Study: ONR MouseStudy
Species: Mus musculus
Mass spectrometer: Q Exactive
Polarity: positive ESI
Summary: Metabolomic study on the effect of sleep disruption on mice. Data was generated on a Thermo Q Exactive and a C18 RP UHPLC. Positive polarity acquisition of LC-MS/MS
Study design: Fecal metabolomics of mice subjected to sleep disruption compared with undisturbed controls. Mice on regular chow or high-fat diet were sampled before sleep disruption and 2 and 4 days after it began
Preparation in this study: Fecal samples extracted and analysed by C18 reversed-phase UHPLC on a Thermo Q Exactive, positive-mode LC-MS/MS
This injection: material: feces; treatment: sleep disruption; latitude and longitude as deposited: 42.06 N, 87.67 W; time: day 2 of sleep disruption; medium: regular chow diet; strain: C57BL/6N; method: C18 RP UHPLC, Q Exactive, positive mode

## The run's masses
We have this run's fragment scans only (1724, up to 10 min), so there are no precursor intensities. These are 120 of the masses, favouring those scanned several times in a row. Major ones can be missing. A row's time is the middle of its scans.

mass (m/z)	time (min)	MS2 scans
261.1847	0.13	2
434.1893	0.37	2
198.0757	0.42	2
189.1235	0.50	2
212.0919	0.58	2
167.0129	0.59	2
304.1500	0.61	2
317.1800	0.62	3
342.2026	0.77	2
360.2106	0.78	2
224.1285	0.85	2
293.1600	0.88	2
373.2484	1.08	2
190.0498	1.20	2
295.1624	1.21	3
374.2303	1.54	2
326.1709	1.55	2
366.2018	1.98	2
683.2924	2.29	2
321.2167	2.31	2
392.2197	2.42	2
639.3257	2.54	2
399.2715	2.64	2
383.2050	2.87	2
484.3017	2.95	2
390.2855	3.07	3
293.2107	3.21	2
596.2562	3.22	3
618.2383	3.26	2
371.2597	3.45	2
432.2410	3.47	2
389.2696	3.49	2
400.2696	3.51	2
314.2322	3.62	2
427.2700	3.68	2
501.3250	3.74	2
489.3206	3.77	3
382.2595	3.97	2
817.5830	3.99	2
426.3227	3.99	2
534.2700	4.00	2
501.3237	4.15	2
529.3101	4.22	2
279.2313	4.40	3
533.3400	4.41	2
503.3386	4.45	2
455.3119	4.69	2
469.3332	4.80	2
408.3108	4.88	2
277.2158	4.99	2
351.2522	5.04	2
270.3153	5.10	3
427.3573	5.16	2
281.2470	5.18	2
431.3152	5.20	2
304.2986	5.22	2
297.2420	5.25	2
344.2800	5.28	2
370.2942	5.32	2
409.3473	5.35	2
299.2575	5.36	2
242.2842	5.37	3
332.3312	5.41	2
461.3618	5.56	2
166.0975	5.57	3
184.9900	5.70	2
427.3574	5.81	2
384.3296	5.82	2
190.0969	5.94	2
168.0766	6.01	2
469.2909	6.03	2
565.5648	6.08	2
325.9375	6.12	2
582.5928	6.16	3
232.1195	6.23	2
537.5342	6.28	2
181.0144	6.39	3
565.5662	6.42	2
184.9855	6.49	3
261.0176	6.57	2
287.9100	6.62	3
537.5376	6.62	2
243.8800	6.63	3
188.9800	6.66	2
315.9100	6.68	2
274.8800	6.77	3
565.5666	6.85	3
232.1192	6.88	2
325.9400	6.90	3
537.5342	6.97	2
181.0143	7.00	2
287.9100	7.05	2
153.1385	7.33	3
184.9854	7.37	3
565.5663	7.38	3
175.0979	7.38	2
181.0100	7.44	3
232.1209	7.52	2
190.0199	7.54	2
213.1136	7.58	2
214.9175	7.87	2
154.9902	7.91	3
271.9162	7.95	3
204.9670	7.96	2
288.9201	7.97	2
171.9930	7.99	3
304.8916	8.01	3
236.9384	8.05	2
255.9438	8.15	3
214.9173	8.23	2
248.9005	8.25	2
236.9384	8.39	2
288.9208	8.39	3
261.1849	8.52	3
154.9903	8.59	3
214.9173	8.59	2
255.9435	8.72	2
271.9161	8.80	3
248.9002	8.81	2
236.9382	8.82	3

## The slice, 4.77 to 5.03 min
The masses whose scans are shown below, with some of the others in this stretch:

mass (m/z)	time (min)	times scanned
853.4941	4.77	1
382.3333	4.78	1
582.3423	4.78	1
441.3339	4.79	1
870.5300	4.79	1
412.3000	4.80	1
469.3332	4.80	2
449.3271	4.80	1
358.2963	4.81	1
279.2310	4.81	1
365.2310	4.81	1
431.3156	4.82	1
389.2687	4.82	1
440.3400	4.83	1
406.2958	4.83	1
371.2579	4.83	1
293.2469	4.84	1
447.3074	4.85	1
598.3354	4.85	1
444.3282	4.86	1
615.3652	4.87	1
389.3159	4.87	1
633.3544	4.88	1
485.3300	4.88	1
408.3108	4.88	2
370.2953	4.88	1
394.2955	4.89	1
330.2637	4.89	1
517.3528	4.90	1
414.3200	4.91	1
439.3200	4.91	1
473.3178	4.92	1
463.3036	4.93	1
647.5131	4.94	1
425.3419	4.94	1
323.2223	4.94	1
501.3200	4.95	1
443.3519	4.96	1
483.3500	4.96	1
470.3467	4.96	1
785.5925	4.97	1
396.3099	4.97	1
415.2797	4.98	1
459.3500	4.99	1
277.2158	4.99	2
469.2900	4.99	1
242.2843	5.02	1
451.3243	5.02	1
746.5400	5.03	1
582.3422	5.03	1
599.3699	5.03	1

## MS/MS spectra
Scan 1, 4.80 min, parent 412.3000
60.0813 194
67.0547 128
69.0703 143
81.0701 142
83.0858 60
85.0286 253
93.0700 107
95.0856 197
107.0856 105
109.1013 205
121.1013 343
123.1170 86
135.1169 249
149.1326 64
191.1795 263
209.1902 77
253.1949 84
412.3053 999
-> Low-mass fragments fit 149.1326 C11H17+, 135.1169 C10H15+, 123.1170 C9H15+, 121.1013 C9H13+, 109.1013 C8H13+, 107.0856 C8H11+, 95.0856 C7H11+, 93.0700 C7H9+, 85.0286 C4H5O2+, 83.0858 C6H11+, 81.0701 C6H9+, 69.0703 C5H9+, 67.0547 C5H7+, 60.0813 C3H10N+. Tentative formulas, best first: C22H42N3O2S+, score 0.17.

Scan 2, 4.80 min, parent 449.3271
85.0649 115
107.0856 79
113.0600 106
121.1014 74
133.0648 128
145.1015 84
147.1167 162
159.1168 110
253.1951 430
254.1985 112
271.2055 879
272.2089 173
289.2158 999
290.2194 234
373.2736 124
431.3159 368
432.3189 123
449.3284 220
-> The ion is C27H45O5+. Estimated probability 1.00.
Assigned peaks: 449.3284 C27H45O5+ (precursor) | 431.3159 C27H43O4+ | 373.2736 C24H37O3+ | 289.2158 C19H29O2+ | 271.2055 C19H27O+ | 159.1168 C12H15+ | 147.1167 C11H15+ | 145.1015 C11H13+ | 133.0648 C9H9O+ | 121.1014 C9H13+ | 113.0600 C6H9O2+ | 107.0856 C8H11+ | 85.0649 C5H9O+

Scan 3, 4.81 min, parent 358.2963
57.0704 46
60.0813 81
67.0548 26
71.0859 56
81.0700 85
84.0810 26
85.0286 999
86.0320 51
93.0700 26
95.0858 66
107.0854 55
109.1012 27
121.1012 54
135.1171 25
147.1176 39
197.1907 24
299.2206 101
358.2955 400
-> CAR 13:0, C20H39NO4, [M+H]+; acylcarnitine by its class-specific fragments.
Assigned peaks: 358.2955 C20H40NO4+ (precursor) | 299.2206 C17H31O4+ | 121.1012 C9H13+ | 107.0854 C8H11+ | 95.0858 C7H11+ | 85.0286 C4H5O2+ | 81.0700 C6H9+ | 71.0859 C5H11+ | 60.0813 C3H10N+ | 57.0704 C4H9+

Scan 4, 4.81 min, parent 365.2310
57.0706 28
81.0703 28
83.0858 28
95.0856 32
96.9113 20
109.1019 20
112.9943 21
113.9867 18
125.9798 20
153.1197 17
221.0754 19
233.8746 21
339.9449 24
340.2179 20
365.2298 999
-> Tentative composition C19H34NaO5+. A better scan would help confirm this.

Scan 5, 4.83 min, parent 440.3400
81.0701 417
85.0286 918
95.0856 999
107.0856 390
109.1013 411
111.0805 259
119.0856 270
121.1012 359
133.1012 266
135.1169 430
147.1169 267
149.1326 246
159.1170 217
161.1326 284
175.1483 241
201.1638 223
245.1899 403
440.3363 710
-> Low-mass fragments fit 161.1326 C12H17+, 159.1170 C12H15+, 149.1326 C11H17+, 147.1169 C11H15+, 135.1169 C10H15+, 133.1012 C10H13+, 121.1012 C9H13+, 119.0856 C9H11+, 109.1013 C8H13+, 107.0856 C8H11+, 95.0856 C7H11+, 85.0286 C4H5O2+, 81.0701 C6H9+.

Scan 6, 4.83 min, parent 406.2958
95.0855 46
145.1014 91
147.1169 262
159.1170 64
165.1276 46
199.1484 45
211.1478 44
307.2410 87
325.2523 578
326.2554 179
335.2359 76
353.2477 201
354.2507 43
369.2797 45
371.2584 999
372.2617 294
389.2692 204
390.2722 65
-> C24H40NO4+; most likely C24H36O4 as [M+NH4]+. No structure assigned. Estimated probability 0.98. Likely class: Steroids and steroid derivatives.
Structure candidates for C24H36O4 [M+NH4]+, most likely first: 0.45 3,12-Diketocholanic acid, CC(CCC(=O)O)C1CCC2C3CCC4CC(=O)CCC4(C)C3CC(=O)C12C | 0.07 3,7-Diketocholanic acid, CC(CCC(=O)O)C1CCC2C3C(=O)CC4CC(=O)CCC4(C)C3CCC12C | 0.48 none of these
Assigned peaks: 389.2692 C24H37O4+ | 371.2584 C24H35O3+ | 353.2477 C24H33O2+ | 335.2359 C24H31O+ | 325.2523 C23H33O+ | 307.2410 C23H31+ | 211.1478 C16H19+ | 199.1484 C15H19+ | 165.1276 C11H17O+ | 159.1170 C12H15+ | 147.1169 C11H15+ | 145.1014 C11H13+ | 95.0855 C7H11+

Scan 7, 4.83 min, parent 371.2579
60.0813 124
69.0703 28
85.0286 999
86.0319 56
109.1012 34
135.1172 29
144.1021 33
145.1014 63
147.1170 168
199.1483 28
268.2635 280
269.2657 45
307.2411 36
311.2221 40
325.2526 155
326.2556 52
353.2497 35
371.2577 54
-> Elutes with scan 6, and the two masses fit one molecule, C24H36O4, as [M+NH4]+ there and [M+H-H2O]+ here. So this ion is probably C24H35O3+.
Structure candidates, most likely first: 0.17 3,12-Diketocholanic acid, CC(CCC(=O)O)C1CCC2C3CCC4CC(=O)CCC4(C)C3CC(=O)C12C as [M+H-H2O]+ | 0.03 CC(CCC(=O)O)C1CCC2C3C=CC4C=CCCC4(C)C3CC(=O)C12C as [M+H]+ (in silico) | 0.80 none of these
Assigned peaks: 371.2577 C24H35O3+ (precursor) | 325.2526 C23H33O+ | 147.1170 C11H15+ | 145.1014 C11H13+ | 85.0286 C4H5O2+

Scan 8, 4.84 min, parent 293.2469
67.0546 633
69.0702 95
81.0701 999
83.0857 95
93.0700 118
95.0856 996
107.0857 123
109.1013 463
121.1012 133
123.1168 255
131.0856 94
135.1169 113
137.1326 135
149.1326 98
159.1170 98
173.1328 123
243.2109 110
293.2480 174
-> Tentatively the lipid FA 18:3 methyl ester (C19H32O2, [M+H]+). Estimated probability 0.59.
Assigned peaks: 293.2480 C19H33O2+ (precursor) | 243.2109 C18H27+ | 159.1170 C12H15+ | 149.1326 C11H17+ | 137.1326 C10H17+ | 135.1169 C10H15+ | 131.0856 C10H11+ | 123.1168 C9H15+ | 121.1012 C9H13+ | 109.1013 C8H13+ | 107.0857 C8H11+ | 95.0856 C7H11+ | 93.0700 C7H9+ | 83.0857 C6H11+ | 81.0701 C6H9+ | 69.0702 C5H9+ | 67.0546 C5H7+

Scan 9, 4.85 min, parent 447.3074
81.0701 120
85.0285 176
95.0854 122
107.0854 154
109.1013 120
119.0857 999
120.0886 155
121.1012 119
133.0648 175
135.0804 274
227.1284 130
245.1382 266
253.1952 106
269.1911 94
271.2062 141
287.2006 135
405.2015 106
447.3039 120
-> The ion is C27H43O5+. Estimated probability 0.92.
Assigned peaks: 287.2006 C19H27O2+ | 271.2062 C19H27O+ | 269.1911 C19H25O+ | 253.1952 C19H25+ | 245.1382 C12H21O5+ | 227.1284 C12H19O4+ | 135.0804 C9H11O+ | 133.0648 C9H9O+ | 121.1012 C9H13+ | 119.0857 C9H11+ | 109.1013 C8H13+ | 107.0854 C8H11+ | 95.0854 C7H11+ | 85.0285 C4H5O2+ | 81.0701 C6H9+

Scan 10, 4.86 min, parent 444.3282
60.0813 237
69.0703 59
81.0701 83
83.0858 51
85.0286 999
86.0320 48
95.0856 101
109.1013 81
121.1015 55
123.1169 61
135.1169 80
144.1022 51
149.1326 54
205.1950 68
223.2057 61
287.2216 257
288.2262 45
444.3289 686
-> Low-mass fragments fit 149.1326 C11H17+, 144.1022 C7H14NO2+, 135.1169 C10H15+, 123.1169 C9H15+, 121.1015 C9H13+, 109.1013 C8H13+, 95.0856 C7H11+, 85.0286 C4H5O2+, 83.0858 C6H11+, 81.0701 C6H9+, 69.0703 C5H9+, 60.0813 C3H10N+.

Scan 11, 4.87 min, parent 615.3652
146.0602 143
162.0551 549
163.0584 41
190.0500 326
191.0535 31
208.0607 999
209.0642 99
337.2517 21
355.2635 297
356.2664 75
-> Tentative composition C34H51N2O8+. Estimated probability 0.65. Likely class: Steroids and steroid derivatives.
Assigned peaks: 355.2635 C24H35O2+ | 208.0607 C10H10NO4+ | 190.0500 C10H8NO3+ | 162.0551 C9H8NO2+ | 146.0602 C9H8NO+

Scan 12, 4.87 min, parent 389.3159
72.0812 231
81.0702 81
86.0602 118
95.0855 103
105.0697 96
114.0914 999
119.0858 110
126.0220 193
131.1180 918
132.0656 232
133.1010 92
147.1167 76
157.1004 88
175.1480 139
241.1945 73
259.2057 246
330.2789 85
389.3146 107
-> Tentative formulas, best first: C24H41N2O2+, score 0.62. The first would be C24H40N2O2 as [M+H]+. If C24H41N2O2+: fragment formulas: 330.2789 C22H36NO+, 259.2057 C18H27O+, 241.1945 C18H25+, 175.1480 C13H19+, 157.1004 C12H13+, 147.1167 C11H15+, 133.1010 C10H13+, 131.1180 C6H15N2O+, 119.0858 C9H11+, 114.0914 C6H12NO+, 105.0697 C8H9+, 95.0855 C7H11+, 86.0602 C4H8NO+, 81.0702 C6H9+, 72.0812 C4H10N+.

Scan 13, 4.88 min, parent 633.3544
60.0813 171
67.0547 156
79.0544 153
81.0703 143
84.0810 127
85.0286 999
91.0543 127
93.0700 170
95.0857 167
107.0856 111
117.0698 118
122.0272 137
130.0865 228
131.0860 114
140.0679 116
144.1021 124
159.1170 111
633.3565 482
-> Low-mass fragments fit 159.1170 C12H15+, 131.0860 C10H11+, 130.0865 C6H12NO2+, 117.0698 C9H9+, 107.0856 C8H11+, 95.0857 C7H11+, 93.0700 C7H9+, 91.0543 C7H7+, 85.0286 C4H5O2+, 84.0810 C5H10N+, 81.0703 C6H9+, 79.0544 C6H7+, 67.0547 C5H7+, 60.0813 C3H10N+.

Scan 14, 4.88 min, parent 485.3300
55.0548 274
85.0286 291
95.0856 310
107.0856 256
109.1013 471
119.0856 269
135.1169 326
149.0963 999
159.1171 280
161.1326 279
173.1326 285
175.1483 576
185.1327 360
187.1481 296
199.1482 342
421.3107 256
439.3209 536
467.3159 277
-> C30H45O5+; most likely C30H44O5 as [M+H]+. No structure assigned. Estimated probability 0.95. Likely class: Prenol lipids.
Assigned peaks: 467.3159 C30H43O4+ | 439.3209 C29H43O3+ | 421.3107 C29H41O2+ | 199.1482 C15H19+ | 187.1481 C14H19+ | 185.1327 C14H17+ | 175.1483 C13H19+ | 173.1326 C13H17+ | 161.1326 C12H17+ | 159.1171 C12H15+ | 149.0963 C10H13O+ | 135.1169 C10H15+ | 119.0856 C9H11+ | 109.1013 C8H13+ | 107.0856 C8H11+ | 95.0856 C7H11+ | 85.0286 C4H5O2+ | 55.0548 C4H7+

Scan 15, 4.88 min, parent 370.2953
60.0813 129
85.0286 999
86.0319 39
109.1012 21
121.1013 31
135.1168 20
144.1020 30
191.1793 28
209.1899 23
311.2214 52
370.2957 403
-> Lipid: CAR 14:1 (C21H39NO4, [M+H]+).
Assigned peaks: 370.2957 C21H40NO4+ (precursor) | 311.2214 C18H31O4+ | 85.0286 C4H5O2+ | 60.0813 C3H10N+

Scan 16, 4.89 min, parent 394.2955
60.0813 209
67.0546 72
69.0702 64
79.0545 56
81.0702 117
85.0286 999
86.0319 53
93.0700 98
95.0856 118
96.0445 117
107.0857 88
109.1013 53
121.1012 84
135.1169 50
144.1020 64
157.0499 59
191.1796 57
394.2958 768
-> The ion is C23H40NO4+. Estimated probability 1.00. Likely class: Fatty Acyls.
Assigned peaks: 394.2958 C23H40NO4+ (precursor) | 191.1796 C14H23+ | 157.0499 C7H9O4+ | 144.1020 C7H14NO2+ | 135.1169 C10H15+ | 121.1012 C9H13+ | 109.1013 C8H13+ | 107.0857 C8H11+ | 96.0445 C5H6NO+ | 95.0856 C7H11+ | 93.0700 C7H9+ | 85.0286 C4H5O2+ | 81.0702 C6H9+ | 79.0545 C6H7+ | 69.0702 C5H9+ | 67.0546 C5H7+ | 60.0813 C3H10N+

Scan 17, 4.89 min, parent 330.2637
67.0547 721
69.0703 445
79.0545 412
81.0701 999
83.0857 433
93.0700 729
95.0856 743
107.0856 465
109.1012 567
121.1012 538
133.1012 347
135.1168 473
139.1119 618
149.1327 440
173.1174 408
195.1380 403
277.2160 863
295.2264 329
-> C18H36NO4+; most likely C18H32O4 as [M+NH4]+. No structure assigned. Estimated probability 0.98.
Assigned peaks: 295.2264 C18H31O3+ | 277.2160 C18H29O2+ | 173.1174 C9H17O3+ | 149.1327 C11H17+ | 139.1119 C9H15O+ | 135.1168 C10H15+ | 133.1012 C10H13+ | 121.1012 C9H13+ | 109.1012 C8H13+ | 107.0856 C8H11+ | 95.0856 C7H11+ | 93.0700 C7H9+ | 83.0857 C6H11+ | 81.0701 C6H9+ | 79.0545 C6H7+ | 69.0703 C5H9+ | 67.0547 C5H7+

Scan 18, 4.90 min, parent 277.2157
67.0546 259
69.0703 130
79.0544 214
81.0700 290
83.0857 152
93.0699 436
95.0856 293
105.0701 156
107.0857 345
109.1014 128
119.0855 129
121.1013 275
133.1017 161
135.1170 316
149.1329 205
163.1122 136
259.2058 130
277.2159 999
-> The ion is C18H29O2+. Estimated probability 1.00.
Assigned peaks: 277.2159 C18H29O2+ (precursor) | 259.2058 C18H27O+ | 163.1122 C11H15O+ | 149.1329 C11H17+ | 135.1170 C10H15+ | 133.1017 C10H13+ | 121.1013 C9H13+ | 119.0855 C9H11+ | 109.1014 C8H13+ | 107.0857 C8H11+ | 105.0701 C8H9+ | 95.0856 C7H11+ | 93.0699 C7H9+ | 83.0857 C6H11+ | 81.0700 C6H9+ | 79.0544 C6H7+ | 69.0703 C5H9+ | 67.0546 C5H7+

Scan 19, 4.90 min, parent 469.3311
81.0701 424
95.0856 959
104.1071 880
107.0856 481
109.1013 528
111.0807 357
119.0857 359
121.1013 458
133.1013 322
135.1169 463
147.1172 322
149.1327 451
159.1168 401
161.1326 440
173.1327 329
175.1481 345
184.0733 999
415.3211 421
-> Low-mass fragments fit 173.1327 C13H17+, 161.1326 C12H17+, 159.1168 C12H15+, 149.1327 C11H17+, 147.1172 C11H15+, 135.1169 C10H15+, 133.1013 C10H13+, 121.1013 C9H13+, 119.0857 C9H11+, 111.0807 C7H11O+, 109.1013 C8H13+, 107.0856 C8H11+, 104.1071 C5H14NO+, 95.0856 C7H11+, 81.0701 C6H9+.

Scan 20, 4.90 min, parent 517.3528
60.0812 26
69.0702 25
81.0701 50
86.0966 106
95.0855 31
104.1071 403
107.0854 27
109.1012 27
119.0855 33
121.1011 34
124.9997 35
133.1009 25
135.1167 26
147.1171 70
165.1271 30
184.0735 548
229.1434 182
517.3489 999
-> Low-mass fragments fit 147.1171 C11H15+, 121.1011 C9H13+, 119.0855 C9H11+, 104.1071 C5H14NO+, 95.0855 C7H11+, 86.0966 C5H12N+, 81.0701 C6H9+.

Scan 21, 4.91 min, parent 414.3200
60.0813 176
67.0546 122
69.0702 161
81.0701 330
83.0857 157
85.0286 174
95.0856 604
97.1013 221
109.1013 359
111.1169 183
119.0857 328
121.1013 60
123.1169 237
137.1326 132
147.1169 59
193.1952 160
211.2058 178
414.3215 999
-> The ion is C23H44NO5+. Estimated probability 1.00.
Assigned peaks: 414.3215 C23H44NO5+ (precursor) | 211.2058 C14H27O+ | 193.1952 C14H25+ | 147.1169 C11H15+ | 137.1326 C10H17+ | 123.1169 C9H15+ | 121.1013 C9H13+ | 119.0857 C9H11+ | 111.1169 C8H15+ | 109.1013 C8H13+ | 97.1013 C7H13+ | 95.0856 C7H11+ | 85.0286 C4H5O2+ | 83.0857 C6H11+ | 81.0701 C6H9+ | 69.0702 C5H9+ | 67.0546 C5H7+ | 60.0813 C3H10N+

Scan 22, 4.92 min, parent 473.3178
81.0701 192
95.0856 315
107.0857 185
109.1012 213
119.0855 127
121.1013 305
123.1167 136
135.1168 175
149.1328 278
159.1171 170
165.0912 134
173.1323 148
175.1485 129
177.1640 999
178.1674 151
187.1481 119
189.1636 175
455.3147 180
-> Low-mass fragments fit 173.1323 C13H17+, 159.1171 C12H15+, 149.1328 C11H17+, 135.1168 C10H15+, 123.1167 C9H15+, 121.1013 C9H13+, 119.0855 C9H11+, 109.1012 C8H13+, 107.0857 C8H11+, 95.0856 C7H11+, 81.0701 C6H9+. Tentative formulas, best first: C29H46O3P+, score 0.09.

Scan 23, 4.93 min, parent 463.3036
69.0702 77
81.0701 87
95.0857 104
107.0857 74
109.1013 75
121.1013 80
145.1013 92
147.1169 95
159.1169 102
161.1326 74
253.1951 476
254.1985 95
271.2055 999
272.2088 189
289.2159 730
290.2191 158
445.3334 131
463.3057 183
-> C27H43O6+; most likely C27H42O6 as [M+H]+. No structure assigned. Estimated probability 0.94.
Assigned peaks: 463.3057 C27H43O6+ (precursor) | 289.2159 C19H29O2+ | 271.2055 C19H27O+ | 253.1951 C19H25+ | 161.1326 C12H17+ | 159.1169 C12H15+ | 147.1169 C11H15+ | 145.1013 C11H13+ | 121.1013 C9H13+ | 109.1013 C8H13+ | 107.0857 C8H11+ | 95.0857 C7H11+ | 81.0701 C6H9+ | 69.0702 C5H9+

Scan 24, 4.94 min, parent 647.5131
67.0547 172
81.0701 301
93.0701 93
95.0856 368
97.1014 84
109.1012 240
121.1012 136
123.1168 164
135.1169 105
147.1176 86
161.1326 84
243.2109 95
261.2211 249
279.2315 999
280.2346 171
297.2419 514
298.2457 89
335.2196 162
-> Low-mass fragments fit 161.1326 C12H17+, 147.1176 C11H15+, 135.1169 C10H15+, 123.1168 C9H15+, 121.1012 C9H13+, 109.1012 C8H13+, 97.1014 C7H13+, 95.0856 C7H11+, 93.0701 C7H9+, 81.0701 C6H9+, 67.0547 C5H7+. Tentative formulas, best first: C35H72N2O6P+, score 0.34.

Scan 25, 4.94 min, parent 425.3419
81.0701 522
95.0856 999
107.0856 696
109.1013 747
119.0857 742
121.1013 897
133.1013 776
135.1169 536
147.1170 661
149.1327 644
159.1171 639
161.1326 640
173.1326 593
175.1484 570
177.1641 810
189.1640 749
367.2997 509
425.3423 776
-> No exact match. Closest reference: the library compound, CC(=CCCC(C)C1CCC2(C)C3=CCC4C(C)(C)C(=O)CCC4(C)C3CCC12C)C(=O)O ([M+H]+ 455.3520), shifted by -30.0106 (-CH2O). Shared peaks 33, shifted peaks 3. Formula C29H44O2, [M+H]+. The scaffold is a hypothesis.
Assigned peaks: 425.3423 C29H45O2+ (precursor) | 189.1640 C14H21+ | 177.1641 C13H21+ | 175.1484 C13H19+ | 173.1326 C13H17+ | 161.1326 C12H17+ | 159.1171 C12H15+ | 149.1327 C11H17+ | 147.1170 C11H15+ | 135.1169 C10H15+ | 133.1013 C10H13+ | 121.1013 C9H13+ | 119.0857 C9H11+ | 109.1013 C8H13+ | 107.0856 C8H11+ | 95.0856 C7H11+ | 81.0701 C6H9+

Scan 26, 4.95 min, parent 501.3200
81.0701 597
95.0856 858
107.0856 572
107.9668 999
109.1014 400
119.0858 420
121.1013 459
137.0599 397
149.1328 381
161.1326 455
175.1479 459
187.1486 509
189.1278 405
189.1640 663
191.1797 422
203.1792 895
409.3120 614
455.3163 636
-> Tentative composition C30H45O6+. Estimated probability 0.53.
Assigned peaks: 455.3163 C29H43O4+ | 409.3120 C28H41O2+ | 203.1792 C15H23+ | 191.1797 C14H23+ | 189.1640 C14H21+ | 189.1278 C13H17O+ | 187.1486 C14H19+ | 175.1479 C13H19+ | 161.1326 C12H17+ | 149.1328 C11H17+ | 137.0599 C8H9O2+ | 121.1013 C9H13+ | 119.0858 C9H11+ | 109.1014 C8H13+ | 107.0856 C8H11+ | 95.0856 C7H11+ | 81.0701 C6H9+

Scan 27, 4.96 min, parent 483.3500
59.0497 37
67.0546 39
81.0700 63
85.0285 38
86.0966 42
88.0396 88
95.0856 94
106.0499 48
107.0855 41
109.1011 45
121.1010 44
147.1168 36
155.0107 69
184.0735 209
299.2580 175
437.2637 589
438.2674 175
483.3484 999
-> Low-mass fragments fit 147.1168 C11H15+, 121.1010 C9H13+, 109.1011 C8H13+, 107.0855 C8H11+, 106.0499 C3H8NO3+, 95.0856 C7H11+, 88.0396 C3H6NO2+, 86.0966 C5H12N+, 85.0285 C4H5O2+, 81.0700 C6H9+, 67.0546 C5H7+, 59.0497 C3H7O+.

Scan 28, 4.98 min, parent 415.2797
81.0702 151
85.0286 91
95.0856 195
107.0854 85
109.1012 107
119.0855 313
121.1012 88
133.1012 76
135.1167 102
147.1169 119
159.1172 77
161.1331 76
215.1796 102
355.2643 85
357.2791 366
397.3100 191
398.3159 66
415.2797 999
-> [M+Na]+ of C24H40O4; probably ChenoDeoxyCholic acid, CC(CCC(=O)O)C1CCC2C3C(O)CC4CC(O)CCC4(C)C3CCC12C or a near isomer. Estimated probability 0.82. Likely class: Steroids and steroid derivatives.
Assigned peaks: 415.2797 C24H40NaO4+ (precursor) | 357.2791 C24H37O2+ | 355.2643 C24H35O2+ | 215.1796 C16H23+ | 161.1331 C12H17+ | 159.1172 C12H15+ | 147.1169 C11H15+ | 135.1167 C10H15+ | 133.1012 C10H13+ | 121.1012 C9H13+ | 119.0855 C9H11+ | 109.1012 C8H13+ | 107.0854 C8H11+ | 95.0856 C7H11+ | 85.0286 C4H5O2+ | 81.0702 C6H9+

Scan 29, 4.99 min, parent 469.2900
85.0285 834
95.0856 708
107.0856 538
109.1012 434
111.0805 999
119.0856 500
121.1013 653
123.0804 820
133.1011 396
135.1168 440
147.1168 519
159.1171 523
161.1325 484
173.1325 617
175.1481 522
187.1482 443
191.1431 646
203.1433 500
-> Tentative formulas, best first: C24H41N2O7+, score 0.77. The first would be C24H40N2O7 as [M+H]+. If C24H41N2O7+: assigned ions: 203.1433 C14H19O+, 191.1431 C13H19O+, 187.1482 C14H19+, 175.1481 C13H19+, 173.1325 C13H17+, 161.1325 C12H17+, 159.1171 C12H15+, 147.1168 C11H15+, 135.1168 C10H15+, 133.1011 C10H13+, 123.0804 C8H11O+, 121.1013 C9H13+, 119.0856 C9H11+, 111.0805 C7H11O+, 109.1012 C8H13+, 107.0856 C8H11+, 95.0856 C7H11+, 85.0285 C4H5O2+.

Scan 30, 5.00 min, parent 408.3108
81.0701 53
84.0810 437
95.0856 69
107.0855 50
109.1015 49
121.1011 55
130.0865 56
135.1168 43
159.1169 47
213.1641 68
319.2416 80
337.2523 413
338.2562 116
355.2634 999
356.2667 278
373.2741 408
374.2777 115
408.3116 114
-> The ion is C24H42NO4+. Estimated probability 1.00. Likely class: Steroids and steroid derivatives.
Assigned peaks: 408.3116 C24H42NO4+ (precursor) | 373.2741 C24H37O3+ | 355.2634 C24H35O2+ | 337.2523 C24H33O+ | 319.2416 C24H31+ | 213.1641 C16H21+ | 159.1169 C12H15+ | 135.1168 C10H15+ | 121.1011 C9H13+ | 109.1015 C8H13+ | 107.0855 C8H11+ | 95.0856 C7H11+ | 81.0701 C6H9+

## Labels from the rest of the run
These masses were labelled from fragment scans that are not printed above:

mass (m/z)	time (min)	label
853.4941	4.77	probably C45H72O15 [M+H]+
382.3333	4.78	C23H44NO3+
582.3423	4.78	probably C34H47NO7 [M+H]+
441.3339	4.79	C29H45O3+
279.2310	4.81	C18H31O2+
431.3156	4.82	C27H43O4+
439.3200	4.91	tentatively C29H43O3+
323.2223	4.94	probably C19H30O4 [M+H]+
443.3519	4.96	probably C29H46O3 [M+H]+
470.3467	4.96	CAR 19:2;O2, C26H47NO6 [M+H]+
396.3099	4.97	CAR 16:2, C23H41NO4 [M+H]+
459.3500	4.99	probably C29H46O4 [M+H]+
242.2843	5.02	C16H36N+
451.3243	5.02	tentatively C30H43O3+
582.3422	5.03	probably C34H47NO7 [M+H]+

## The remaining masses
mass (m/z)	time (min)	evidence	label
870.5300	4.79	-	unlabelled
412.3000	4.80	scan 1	unlabelled
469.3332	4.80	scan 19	unlabelled
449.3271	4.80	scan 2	C27H45O5+
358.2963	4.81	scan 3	CAR 13:0, C20H39NO4 [M+H]+
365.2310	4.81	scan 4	tentatively C19H34NaO5+
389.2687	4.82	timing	probably [M+H]+ of the molecule that gives 406.2958 (C24H36O4)
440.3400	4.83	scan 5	unlabelled
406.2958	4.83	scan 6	probably C24H36O4 [M+NH4]+
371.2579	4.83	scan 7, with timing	probably [M+H-H2O]+ of the molecule that gives 406.2958 (C24H36O4)
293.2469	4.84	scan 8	tentatively FA 18:3 methyl ester, C19H32O2 [M+H]+
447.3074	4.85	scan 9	C27H43O5+
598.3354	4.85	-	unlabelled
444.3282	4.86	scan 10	unlabelled
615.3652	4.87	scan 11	tentatively C34H51N2O8+
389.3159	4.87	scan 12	unlabelled
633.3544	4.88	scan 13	unlabelled
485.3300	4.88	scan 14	probably C30H44O5 [M+H]+
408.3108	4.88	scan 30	C24H42NO4+
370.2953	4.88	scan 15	CAR 14:1, C21H39NO4 [M+H]+
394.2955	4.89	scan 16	C23H40NO4+
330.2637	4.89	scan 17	probably C18H32O4 [M+NH4]+
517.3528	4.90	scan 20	unlabelled
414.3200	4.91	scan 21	C23H44NO5+
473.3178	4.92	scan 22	unlabelled
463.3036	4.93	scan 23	probably C27H42O6 [M+H]+
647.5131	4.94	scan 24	unlabelled
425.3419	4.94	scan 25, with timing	probably [M+H-H2O]+ of the molecule that gives 443.3519 (C29H46O3)
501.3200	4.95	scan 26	tentatively C30H45O6+
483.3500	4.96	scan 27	unlabelled
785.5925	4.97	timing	probably [2M+H]+ of the molecule that gives 415.2797 (likely ChenoDeoxyCholic acid or an isomer)
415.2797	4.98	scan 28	likely ChenoDeoxyCholic acid or an isomer, C24H40O4 [M+Na]+
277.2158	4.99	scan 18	C18H29O2+
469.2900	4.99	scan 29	unlabelled
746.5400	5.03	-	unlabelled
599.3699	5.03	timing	probably [M+NH4]+ of the molecule that gives 582.3422 (C34H47NO7)

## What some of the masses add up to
- At 4.83 min, 3 masses probably come from one molecule, C24H36O4: 406.2958 [M+NH4]+, 389.2687 [M+H]+ and 371.2579 [M+H-H2O]+.
- At 4.96 min, 2 masses probably come from one molecule, C29H46O3: 443.3519 [M+H]+ and 425.3419 [M+H-H2O]+.
- At 4.98 min, 2 masses probably come from one molecule, likely ChenoDeoxyCholic acid or an isomer (C24H40O4): 415.2797 [M+Na]+ and 785.5925 [2M+H]+.
- At 5.03 min, 2 masses probably come from one molecule, C34H47NO7: 582.3422 [M+H]+ and 599.3699 [M+NH4]+.